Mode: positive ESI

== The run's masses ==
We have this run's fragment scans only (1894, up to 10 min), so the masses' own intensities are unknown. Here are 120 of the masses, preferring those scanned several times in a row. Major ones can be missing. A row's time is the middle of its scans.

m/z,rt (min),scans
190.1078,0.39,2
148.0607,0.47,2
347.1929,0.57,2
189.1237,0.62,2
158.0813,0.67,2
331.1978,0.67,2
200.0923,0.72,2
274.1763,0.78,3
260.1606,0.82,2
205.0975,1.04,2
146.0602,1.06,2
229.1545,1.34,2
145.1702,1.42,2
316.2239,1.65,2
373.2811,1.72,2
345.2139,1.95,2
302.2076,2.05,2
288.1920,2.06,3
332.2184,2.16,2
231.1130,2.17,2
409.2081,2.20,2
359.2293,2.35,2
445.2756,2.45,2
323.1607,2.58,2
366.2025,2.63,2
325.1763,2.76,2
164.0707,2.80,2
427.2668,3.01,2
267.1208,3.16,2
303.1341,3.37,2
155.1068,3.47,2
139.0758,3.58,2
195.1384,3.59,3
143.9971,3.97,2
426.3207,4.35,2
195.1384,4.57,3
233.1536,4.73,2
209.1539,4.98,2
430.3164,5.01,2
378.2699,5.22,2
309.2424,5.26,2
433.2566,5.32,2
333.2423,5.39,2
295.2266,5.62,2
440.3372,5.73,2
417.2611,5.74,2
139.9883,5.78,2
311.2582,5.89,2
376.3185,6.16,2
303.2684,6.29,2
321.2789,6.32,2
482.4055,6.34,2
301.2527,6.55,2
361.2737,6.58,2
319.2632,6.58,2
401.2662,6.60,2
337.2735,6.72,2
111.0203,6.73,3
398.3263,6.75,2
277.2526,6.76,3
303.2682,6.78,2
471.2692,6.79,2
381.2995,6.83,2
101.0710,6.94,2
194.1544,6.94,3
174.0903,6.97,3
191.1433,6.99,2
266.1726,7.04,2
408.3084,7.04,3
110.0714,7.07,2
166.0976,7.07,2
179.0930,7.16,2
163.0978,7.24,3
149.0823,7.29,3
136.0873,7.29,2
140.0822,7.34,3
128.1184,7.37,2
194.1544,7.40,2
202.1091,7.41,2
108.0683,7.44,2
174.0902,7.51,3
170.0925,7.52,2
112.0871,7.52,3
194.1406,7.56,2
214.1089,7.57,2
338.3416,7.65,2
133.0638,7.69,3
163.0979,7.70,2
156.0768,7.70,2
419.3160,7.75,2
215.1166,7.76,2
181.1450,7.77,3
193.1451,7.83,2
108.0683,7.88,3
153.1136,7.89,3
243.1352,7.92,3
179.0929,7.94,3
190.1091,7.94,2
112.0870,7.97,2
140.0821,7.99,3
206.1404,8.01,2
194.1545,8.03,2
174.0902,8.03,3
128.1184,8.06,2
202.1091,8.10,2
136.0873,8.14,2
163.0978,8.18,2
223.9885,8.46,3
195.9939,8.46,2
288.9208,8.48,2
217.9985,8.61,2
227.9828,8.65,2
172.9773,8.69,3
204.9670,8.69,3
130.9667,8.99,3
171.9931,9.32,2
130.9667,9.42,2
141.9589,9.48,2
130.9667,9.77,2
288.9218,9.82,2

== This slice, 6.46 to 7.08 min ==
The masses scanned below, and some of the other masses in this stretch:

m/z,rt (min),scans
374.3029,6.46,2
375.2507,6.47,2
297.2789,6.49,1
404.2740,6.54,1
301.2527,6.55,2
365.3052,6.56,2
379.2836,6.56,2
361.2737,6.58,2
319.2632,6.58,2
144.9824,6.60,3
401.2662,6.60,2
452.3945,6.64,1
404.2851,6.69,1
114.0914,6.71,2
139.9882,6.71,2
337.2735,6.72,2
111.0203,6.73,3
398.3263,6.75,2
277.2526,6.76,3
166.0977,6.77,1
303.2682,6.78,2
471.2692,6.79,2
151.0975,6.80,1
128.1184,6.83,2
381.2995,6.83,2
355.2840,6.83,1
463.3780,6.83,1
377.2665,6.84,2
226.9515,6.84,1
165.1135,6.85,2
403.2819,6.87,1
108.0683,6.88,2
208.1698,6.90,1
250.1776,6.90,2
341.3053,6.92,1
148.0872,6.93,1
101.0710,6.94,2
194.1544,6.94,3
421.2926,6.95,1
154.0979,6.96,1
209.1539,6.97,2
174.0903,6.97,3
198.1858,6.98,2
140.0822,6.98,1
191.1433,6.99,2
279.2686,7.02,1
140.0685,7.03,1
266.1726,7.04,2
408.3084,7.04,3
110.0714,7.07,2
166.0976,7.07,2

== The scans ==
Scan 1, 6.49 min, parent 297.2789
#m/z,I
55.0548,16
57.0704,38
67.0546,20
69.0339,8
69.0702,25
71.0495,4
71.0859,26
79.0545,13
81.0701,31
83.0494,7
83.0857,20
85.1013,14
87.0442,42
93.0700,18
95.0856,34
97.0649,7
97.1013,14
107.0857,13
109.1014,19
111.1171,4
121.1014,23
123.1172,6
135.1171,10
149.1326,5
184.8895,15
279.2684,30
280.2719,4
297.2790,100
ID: Ion formula C19H37O2+; adduct and structure open.
Peak formulas, by exact mass: m/z 55.0548 C4H7+ | m/z 57.0704 C4H9+ | m/z 67.0546 C5H7+ | m/z 69.0339 C4H5O+ | m/z 69.0702 C5H9+ | m/z 71.0495 C4H7O+ | m/z 71.0859 C5H11+ | m/z 79.0545 C6H7+ | m/z 81.0701 C6H9+ | m/z 83.0494 C5H7O+ | m/z 83.0857 C6H11+ | m/z 85.1013 C6H13+ | m/z 87.0442 C4H7O2+ | m/z 93.0700 C7H9+ | m/z 95.0856 C7H11+ | m/z 97.0649 C6H9O+ | m/z 97.1013 C7H13+ | m/z 107.0857 C8H11+ | m/z 109.1014 C8H13+ | m/z 111.1171 C8H15+ | m/z 121.1014 C9H13+ | m/z 123.1172 C9H15+ | m/z 135.1171 C10H15+ | m/z 149.1326 C11H17+ | m/z 279.2684 C19H35O+ | m/z 297.2790 precursor

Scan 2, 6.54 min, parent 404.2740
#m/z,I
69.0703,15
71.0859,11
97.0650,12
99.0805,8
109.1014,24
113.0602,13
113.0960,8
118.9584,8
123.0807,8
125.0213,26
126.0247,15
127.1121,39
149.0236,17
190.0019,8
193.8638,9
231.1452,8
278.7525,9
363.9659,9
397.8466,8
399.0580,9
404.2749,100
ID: Small ions: 127.1121 C8H15O+, 123.0807 C8H11O+, 113.0960 C7H13O+, 113.0602 C6H9O2+, 109.1014 C8H13+, 99.0805 C6H11O+, 97.0650 C6H9O+, 71.0859 C5H11+, 69.0703 C5H9+. Formula: undetermined. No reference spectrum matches.

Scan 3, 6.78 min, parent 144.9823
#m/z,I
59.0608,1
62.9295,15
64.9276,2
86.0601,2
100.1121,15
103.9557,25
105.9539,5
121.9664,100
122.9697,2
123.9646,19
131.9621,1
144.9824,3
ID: Likely inorganic or metal-containing ion.

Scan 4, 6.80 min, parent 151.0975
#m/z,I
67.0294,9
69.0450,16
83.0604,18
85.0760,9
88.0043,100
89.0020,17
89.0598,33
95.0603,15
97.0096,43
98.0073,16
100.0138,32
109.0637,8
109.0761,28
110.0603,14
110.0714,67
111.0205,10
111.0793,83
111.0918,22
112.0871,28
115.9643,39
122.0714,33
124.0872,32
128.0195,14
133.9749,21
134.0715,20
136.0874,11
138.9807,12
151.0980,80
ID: Ion formula probably C7H11N4+. This scan alone may not settle the call.

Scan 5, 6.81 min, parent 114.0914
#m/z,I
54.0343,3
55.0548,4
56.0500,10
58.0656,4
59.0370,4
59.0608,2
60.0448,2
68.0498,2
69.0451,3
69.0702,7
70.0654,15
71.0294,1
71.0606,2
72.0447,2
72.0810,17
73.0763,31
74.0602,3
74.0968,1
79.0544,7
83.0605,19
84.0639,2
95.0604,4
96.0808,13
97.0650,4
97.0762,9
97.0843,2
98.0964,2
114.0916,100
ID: Ion C6H12NO+, likely [M+H]+ of C6H11NO; structure open.
Peak formulas, by exact mass: m/z 54.0343 C3H4N+ | m/z 55.0548 C4H7+ | m/z 56.0500 C3H6N+ | m/z 58.0656 C3H8N+ | m/z 60.0448 C2H6NO+ | m/z 68.0498 C4H6N+ | m/z 69.0702 C5H9+ | m/z 70.0654 C4H8N+ | m/z 72.0447 C3H6NO+ | m/z 72.0810 C4H10N+ | m/z 74.0602 C3H8NO+ | m/z 79.0544 C6H7+ | m/z 96.0808 C6H10N+ | m/z 97.0650 C6H9O+ | m/z 114.0916 precursor

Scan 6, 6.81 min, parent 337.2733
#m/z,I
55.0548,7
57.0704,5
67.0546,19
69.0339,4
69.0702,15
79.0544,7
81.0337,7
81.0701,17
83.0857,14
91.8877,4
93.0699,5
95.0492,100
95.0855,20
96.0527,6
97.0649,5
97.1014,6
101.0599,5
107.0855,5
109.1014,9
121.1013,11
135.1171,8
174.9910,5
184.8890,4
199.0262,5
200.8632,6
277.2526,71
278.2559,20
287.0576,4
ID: Ion formula probably C21H37O3+.
Peak formulas, by exact mass: m/z 55.0548 C4H7+ | m/z 57.0704 C4H9+ | m/z 67.0546 C5H7+ | m/z 69.0339 C4H5O+ | m/z 69.0702 C5H9+ | m/z 79.0544 C6H7+ | m/z 81.0337 C5H5O+ | m/z 81.0701 C6H9+ | m/z 83.0857 C6H11+ | m/z 93.0699 C7H9+ | m/z 95.0492 C6H7O+ | m/z 95.0855 C7H11+ | m/z 97.0649 C6H9O+ | m/z 97.1014 C7H13+ | m/z 101.0599 C5H9O2+ | m/z 107.0855 C8H11+ | m/z 109.1014 C8H13+ | m/z 121.1013 C9H13+ | m/z 135.1171 C10H15+ | m/z 277.2526 C19H33O+

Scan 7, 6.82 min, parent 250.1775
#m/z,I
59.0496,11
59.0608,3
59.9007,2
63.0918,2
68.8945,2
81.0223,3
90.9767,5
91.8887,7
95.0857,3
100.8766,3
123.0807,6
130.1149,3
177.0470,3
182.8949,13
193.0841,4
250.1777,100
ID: Ion formula C13H25NNaO2+; adduct and structure open. Another ion of the same compound would help confirm this.

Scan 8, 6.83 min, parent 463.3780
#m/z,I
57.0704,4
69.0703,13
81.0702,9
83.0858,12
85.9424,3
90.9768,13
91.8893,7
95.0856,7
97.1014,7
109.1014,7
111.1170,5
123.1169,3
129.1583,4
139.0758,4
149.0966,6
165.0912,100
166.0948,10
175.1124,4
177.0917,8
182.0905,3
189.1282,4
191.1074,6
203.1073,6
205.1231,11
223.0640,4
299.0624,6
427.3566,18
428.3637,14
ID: Tentatively Cc1c(C)c2c(c(C)c1O)CCC(C)(CCCC(C)CCCC(C)(O)CCCC(C)(C)O)O2 or a related isomer (C29H50O4, [M+H]+).
Peak formulas, by exact mass: m/z 69.0703 C5H9+ | m/z 81.0702 C6H9+ | m/z 83.0858 C6H11+ | m/z 95.0856 C7H11+ | m/z 97.1014 C7H13+ | m/z 109.1014 C8H13+ | m/z 111.1170 C8H15+ | m/z 139.0758 C8H11O2+ | m/z 149.0966 C10H13O+ | m/z 165.0912 C10H13O2+ | m/z 177.0917 C11H13O2+ | m/z 189.1282 C13H17O+ | m/z 191.1074 C12H15O2+ | m/z 203.1073 C13H15O2+ | m/z 205.1231 C13H17O2+ | m/z 427.3566 C29H47O2+
Candidates for C29H50O4 [M+H]+, with the chance of each: Cc1c(C)c2c(c(C)c1O)CCC(C)(CCCC(C)CCCC(C)(O)CCCC(C)(C)O)O2 (39%) | Cc1c(C)c2c(c(C)c1O)CCC(C)(CCCC(C)CC(O)CC(C)CCCC(C)(C)O)O2 (6%) | other (55%)

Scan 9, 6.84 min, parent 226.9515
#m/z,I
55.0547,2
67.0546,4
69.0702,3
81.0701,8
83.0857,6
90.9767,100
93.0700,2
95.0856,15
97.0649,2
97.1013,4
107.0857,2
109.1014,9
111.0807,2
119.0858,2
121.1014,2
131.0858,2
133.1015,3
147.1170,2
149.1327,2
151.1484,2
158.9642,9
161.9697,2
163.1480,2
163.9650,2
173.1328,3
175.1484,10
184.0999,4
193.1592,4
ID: Likely salt cluster ion.

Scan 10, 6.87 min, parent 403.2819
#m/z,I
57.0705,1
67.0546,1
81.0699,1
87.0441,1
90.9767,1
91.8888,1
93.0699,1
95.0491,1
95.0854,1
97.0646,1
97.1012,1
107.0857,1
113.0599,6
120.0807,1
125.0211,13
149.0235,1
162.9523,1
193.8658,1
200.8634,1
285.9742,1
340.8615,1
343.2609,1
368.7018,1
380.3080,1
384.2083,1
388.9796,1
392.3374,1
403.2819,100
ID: Ion formula probably C23H40NaO4+.
Peak formulas, by exact mass: m/z 57.0705 C4H9+ | m/z 67.0546 C5H7+ | m/z 81.0699 C6H9+ | m/z 87.0441 C4H7O2+ | m/z 93.0699 C7H9+ | m/z 95.0491 C6H7O+ | m/z 95.0854 C7H11+ | m/z 97.0646 C6H9O+ | m/z 97.1012 C7H13+ | m/z 107.0857 C8H11+ | m/z 113.0599 C6H9O2+ | m/z 125.0211 C4H6NaO3+ | m/z 343.2609 C21H36NaO2+ | m/z 403.2819 precursor
Candidates for C23H40O4 [M+Na]+, with the chance of each: CCC=CC(CC)CC(=CC1(CC)CC(CC)C(CC(=O)OC)OO1)CC (14%) | other (86%)

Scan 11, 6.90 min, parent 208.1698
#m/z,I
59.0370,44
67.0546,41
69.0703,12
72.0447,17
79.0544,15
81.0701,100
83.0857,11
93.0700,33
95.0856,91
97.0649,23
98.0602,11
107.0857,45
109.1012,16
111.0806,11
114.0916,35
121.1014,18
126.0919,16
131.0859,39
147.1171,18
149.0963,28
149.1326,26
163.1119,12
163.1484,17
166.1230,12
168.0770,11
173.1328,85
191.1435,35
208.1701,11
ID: Tentatively the lipid FA 13:3 amide (C13H21NO, [M+H]+).
Peak formulas, by exact mass: m/z 67.0546 C5H7+ | m/z 69.0703 C5H9+ | m/z 72.0447 C3H6NO+ | m/z 79.0544 C6H7+ | m/z 81.0701 C6H9+ | m/z 83.0857 C6H11+ | m/z 93.0700 C7H9+ | m/z 95.0856 C7H11+ | m/z 97.0649 C6H9O+ | m/z 98.0602 C5H8NO+ | m/z 107.0857 C8H11+ | m/z 109.1012 C8H13+ | m/z 111.0806 C7H11O+ | m/z 114.0916 C6H12NO+ | m/z 121.1014 C9H13+ | m/z 126.0919 C7H12NO+ | m/z 131.0859 C10H11+ | m/z 147.1171 C11H15+ | m/z 149.0963 C10H13O+ | m/z 149.1326 C11H17+ | m/z 163.1119 C11H15O+ | m/z 163.1484 C12H19+ | m/z 166.1230 C10H16NO+ | m/z 173.1328 C13H17+ | m/z 191.1435 C13H19O+ | m/z 208.1701 precursor

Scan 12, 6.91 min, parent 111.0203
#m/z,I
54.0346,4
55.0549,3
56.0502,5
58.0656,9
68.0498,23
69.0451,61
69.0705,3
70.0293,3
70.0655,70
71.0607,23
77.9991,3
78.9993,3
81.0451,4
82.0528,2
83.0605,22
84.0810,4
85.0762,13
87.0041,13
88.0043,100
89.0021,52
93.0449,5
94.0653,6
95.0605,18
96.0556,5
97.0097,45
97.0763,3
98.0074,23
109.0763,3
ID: Formula: undetermined. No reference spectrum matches.

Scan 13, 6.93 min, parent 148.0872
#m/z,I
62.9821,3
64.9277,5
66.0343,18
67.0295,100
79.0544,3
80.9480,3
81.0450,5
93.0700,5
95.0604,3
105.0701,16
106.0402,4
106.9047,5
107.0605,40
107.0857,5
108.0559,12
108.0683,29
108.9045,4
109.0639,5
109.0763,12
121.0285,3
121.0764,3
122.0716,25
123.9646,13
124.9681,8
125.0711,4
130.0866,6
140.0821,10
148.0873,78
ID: Ion formula probably C8H10N3+.
Peak formulas, by exact mass: m/z 66.0343 C4H4N+ | m/z 67.0295 C3H3N2+ | m/z 81.0450 C4H5N2+ | m/z 93.0700 C7H9+ | m/z 107.0605 C6H7N2+ | m/z 108.0559 C5H6N3+ | m/z 108.0683 C6H8N2+• | m/z 109.0763 C6H9N2+ | m/z 122.0716 C6H8N3+ | m/z 148.0873 precursor

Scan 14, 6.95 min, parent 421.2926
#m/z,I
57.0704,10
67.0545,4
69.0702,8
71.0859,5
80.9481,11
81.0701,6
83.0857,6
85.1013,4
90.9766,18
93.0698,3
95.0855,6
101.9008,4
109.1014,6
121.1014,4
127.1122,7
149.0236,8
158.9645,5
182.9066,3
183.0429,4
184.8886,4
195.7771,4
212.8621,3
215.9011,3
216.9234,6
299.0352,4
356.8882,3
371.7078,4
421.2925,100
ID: Ion formula probably C23H42NaO5+. Another ion of the same compound would help confirm this.

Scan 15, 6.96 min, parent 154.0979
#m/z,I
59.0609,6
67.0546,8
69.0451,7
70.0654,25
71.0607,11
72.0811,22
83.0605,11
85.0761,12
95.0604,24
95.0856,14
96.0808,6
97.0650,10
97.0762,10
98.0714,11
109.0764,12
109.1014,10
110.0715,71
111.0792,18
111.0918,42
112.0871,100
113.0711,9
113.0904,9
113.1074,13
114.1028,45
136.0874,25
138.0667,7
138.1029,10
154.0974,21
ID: [M+H]+ of C7H11N3O; best candidate, uncertain: N-Acetylhistamine, CC(=O)NCCc1c[nH]cn1.
Peak formulas, by exact mass: m/z 59.0609 C2H7N2+ | m/z 67.0546 C5H7+ | m/z 69.0451 C3H5N2+ | m/z 70.0654 C4H8N+ | m/z 71.0607 C3H7N2+ | m/z 72.0811 C4H10N+ | m/z 83.0605 C4H7N2+ | m/z 85.0761 C4H9N2+ | m/z 95.0604 C5H7N2+ | m/z 96.0808 C6H10N+ | m/z 97.0650 C6H9O+ | m/z 97.0762 C5H9N2+ | m/z 98.0714 C4H8N3+ | m/z 109.0764 C6H9N2+ | m/z 110.0715 C5H8N3+ | m/z 111.0918 C6H11N2+ | m/z 112.0871 C5H10N3+ | m/z 113.0711 C5H9N2O+ | m/z 136.0874 C7H10N3+ | m/z 138.0667 C6H8N3O+ | m/z 154.0974 precursor
Candidates for C7H11N3O [M+H]+, with the chance of each: N-Acetylhistamine, CC(=O)NCCc1c[nH]cn1 (57%) | other (43%)

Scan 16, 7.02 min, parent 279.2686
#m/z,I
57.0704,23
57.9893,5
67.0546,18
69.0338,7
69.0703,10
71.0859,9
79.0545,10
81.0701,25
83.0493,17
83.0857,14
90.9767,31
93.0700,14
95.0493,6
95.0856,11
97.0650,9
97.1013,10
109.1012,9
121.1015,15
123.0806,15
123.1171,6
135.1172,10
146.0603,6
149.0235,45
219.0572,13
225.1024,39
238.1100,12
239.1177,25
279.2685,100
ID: Ion formula probably C19H35O+. Another ion of the same compound would help confirm this.
Peak formulas, by exact mass: m/z 57.0704 C4H9+ | m/z 67.0546 C5H7+ | m/z 69.0338 C4H5O+ | m/z 69.0703 C5H9+ | m/z 71.0859 C5H11+ | m/z 79.0545 C6H7+ | m/z 81.0701 C6H9+ | m/z 83.0493 C5H7O+ | m/z 83.0857 C6H11+ | m/z 93.0700 C7H9+ | m/z 95.0493 C6H7O+ | m/z 95.0856 C7H11+ | m/z 97.0650 C6H9O+ | m/z 97.1013 C7H13+ | m/z 109.1012 C8H13+ | m/z 121.1015 C9H13+ | m/z 123.0806 C8H11O+ | m/z 123.1171 C9H15+ | m/z 135.1172 C10H15+ | m/z 279.2685 precursor

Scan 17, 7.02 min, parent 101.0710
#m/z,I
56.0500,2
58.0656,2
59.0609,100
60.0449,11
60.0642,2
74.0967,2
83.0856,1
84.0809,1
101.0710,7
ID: Ion C4H9N2O+, likely [M+H]+ of C4H8N2O; structure open.
Peak formulas, by exact mass: m/z 59.0609 C2H7N2+ | m/z 60.0449 C2H6NO+ | m/z 101.0710 precursor

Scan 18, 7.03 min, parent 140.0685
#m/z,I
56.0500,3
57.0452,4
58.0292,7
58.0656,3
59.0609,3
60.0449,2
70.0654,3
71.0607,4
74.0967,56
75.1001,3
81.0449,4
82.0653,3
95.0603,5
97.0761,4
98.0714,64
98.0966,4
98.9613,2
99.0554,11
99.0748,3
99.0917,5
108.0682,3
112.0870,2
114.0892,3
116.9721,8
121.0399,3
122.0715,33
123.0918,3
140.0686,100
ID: Small ions: 99.0554 C4H7N2O+, 98.0714 C4H8N3+, 95.0603 C5H7N2+, 81.0449 C4H5N2+, 71.0607 C3H7N2+, 59.0609 C2H7N2+, 58.0292 C2H4NO+, 56.0500 C3H6N+. Formula: undetermined. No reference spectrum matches.

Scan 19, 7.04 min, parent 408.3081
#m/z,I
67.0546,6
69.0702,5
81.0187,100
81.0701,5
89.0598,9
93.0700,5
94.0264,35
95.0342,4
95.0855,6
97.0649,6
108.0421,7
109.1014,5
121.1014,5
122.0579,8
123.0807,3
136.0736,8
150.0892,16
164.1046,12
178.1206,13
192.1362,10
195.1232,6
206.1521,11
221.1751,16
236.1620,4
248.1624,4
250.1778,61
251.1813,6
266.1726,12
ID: Small ions: 97.0649 C6H9O+, 95.0855 C7H11+, 89.0598 C4H9O2+, 69.0702 C5H9+, 67.0546 C5H7+. Formula: undetermined. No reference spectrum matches.

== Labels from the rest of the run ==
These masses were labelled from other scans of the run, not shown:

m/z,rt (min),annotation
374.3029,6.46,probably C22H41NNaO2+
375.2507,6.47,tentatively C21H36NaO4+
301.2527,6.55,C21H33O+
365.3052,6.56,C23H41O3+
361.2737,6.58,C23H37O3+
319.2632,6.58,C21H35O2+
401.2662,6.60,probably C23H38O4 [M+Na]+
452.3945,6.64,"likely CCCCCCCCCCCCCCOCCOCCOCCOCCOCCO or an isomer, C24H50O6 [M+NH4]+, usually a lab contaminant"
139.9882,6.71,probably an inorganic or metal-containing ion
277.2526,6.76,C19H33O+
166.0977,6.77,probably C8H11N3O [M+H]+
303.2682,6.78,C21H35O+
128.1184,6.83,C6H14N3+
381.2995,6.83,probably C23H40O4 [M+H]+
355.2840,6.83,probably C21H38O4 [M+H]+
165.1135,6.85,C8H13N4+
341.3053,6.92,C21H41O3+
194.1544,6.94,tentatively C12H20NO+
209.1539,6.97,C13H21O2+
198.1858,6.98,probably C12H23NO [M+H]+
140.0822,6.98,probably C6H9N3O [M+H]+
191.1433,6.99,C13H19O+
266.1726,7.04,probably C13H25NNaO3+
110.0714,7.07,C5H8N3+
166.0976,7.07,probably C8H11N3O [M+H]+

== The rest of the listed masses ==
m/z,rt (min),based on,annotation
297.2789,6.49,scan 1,C19H37O2+
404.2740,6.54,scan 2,unassigned
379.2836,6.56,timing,probably [M+H]+ of the molecule that gives 401.2662 (C23H38O4)
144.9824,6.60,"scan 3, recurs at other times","probably an inorganic or metal-containing ion (perhaps background, or a peak's tail)"
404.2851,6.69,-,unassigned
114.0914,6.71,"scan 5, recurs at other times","probably C6H11NO [M+H]+ (perhaps background, or a peak's tail)"
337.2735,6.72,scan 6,tentatively C21H37O3+
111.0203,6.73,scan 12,unassigned
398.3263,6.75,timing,probably [M+NH4]+ of the molecule that gives 381.2995 (C23H40O4)
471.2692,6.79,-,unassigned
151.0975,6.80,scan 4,tentatively C7H11N4+
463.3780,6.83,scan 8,"tentatively Cc1c(C)c2c(c(C)c1O)CCC(C)(CCCC(C)CCCC(C)(O)CCCC(C)(C)O)O2 or an isomer, C29H50O4 [M+H]+"
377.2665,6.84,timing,probably [M+Na]+ of the molecule that gives 355.2840 (C21H38O4)
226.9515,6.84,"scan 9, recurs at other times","probably a salt cluster ion (perhaps background, or a peak's tail)"
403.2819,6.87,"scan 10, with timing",probably [M+Na]+ of the molecule that gives 381.2995 (C23H40O4)
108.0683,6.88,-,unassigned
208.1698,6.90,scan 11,"tentatively FA 13:3 amide, C13H21NO [M+H]+"
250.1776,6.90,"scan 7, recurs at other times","probably C13H25NNaO2+ (perhaps background, or a peak's tail)"
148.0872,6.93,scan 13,tentatively C8H10N3+
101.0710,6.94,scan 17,probably C4H8N2O [M+H]+
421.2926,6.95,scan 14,tentatively C23H42NaO5+
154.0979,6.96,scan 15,"tentatively N-Acetylhistamine, C7H11N3O [M+H]+"
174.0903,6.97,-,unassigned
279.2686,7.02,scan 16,tentatively C19H35O+
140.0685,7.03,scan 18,unassigned
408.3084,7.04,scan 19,unassigned

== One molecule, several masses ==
- At 6.60 min, 2 masses probably come from one molecule, C23H38O4: 401.2662 [M+Na]+ and 379.2836 [M+H]+.
- At 6.83 min, 3 masses probably come from one molecule, C23H40O4: 381.2995 [M+H]+, 403.2819 [M+Na]+ and 398.3263 [M+NH4]+.
- At 6.83 min, 2 masses probably come from one molecule, C21H38O4: 355.2840 [M+H]+ and 377.2665 [M+Na]+.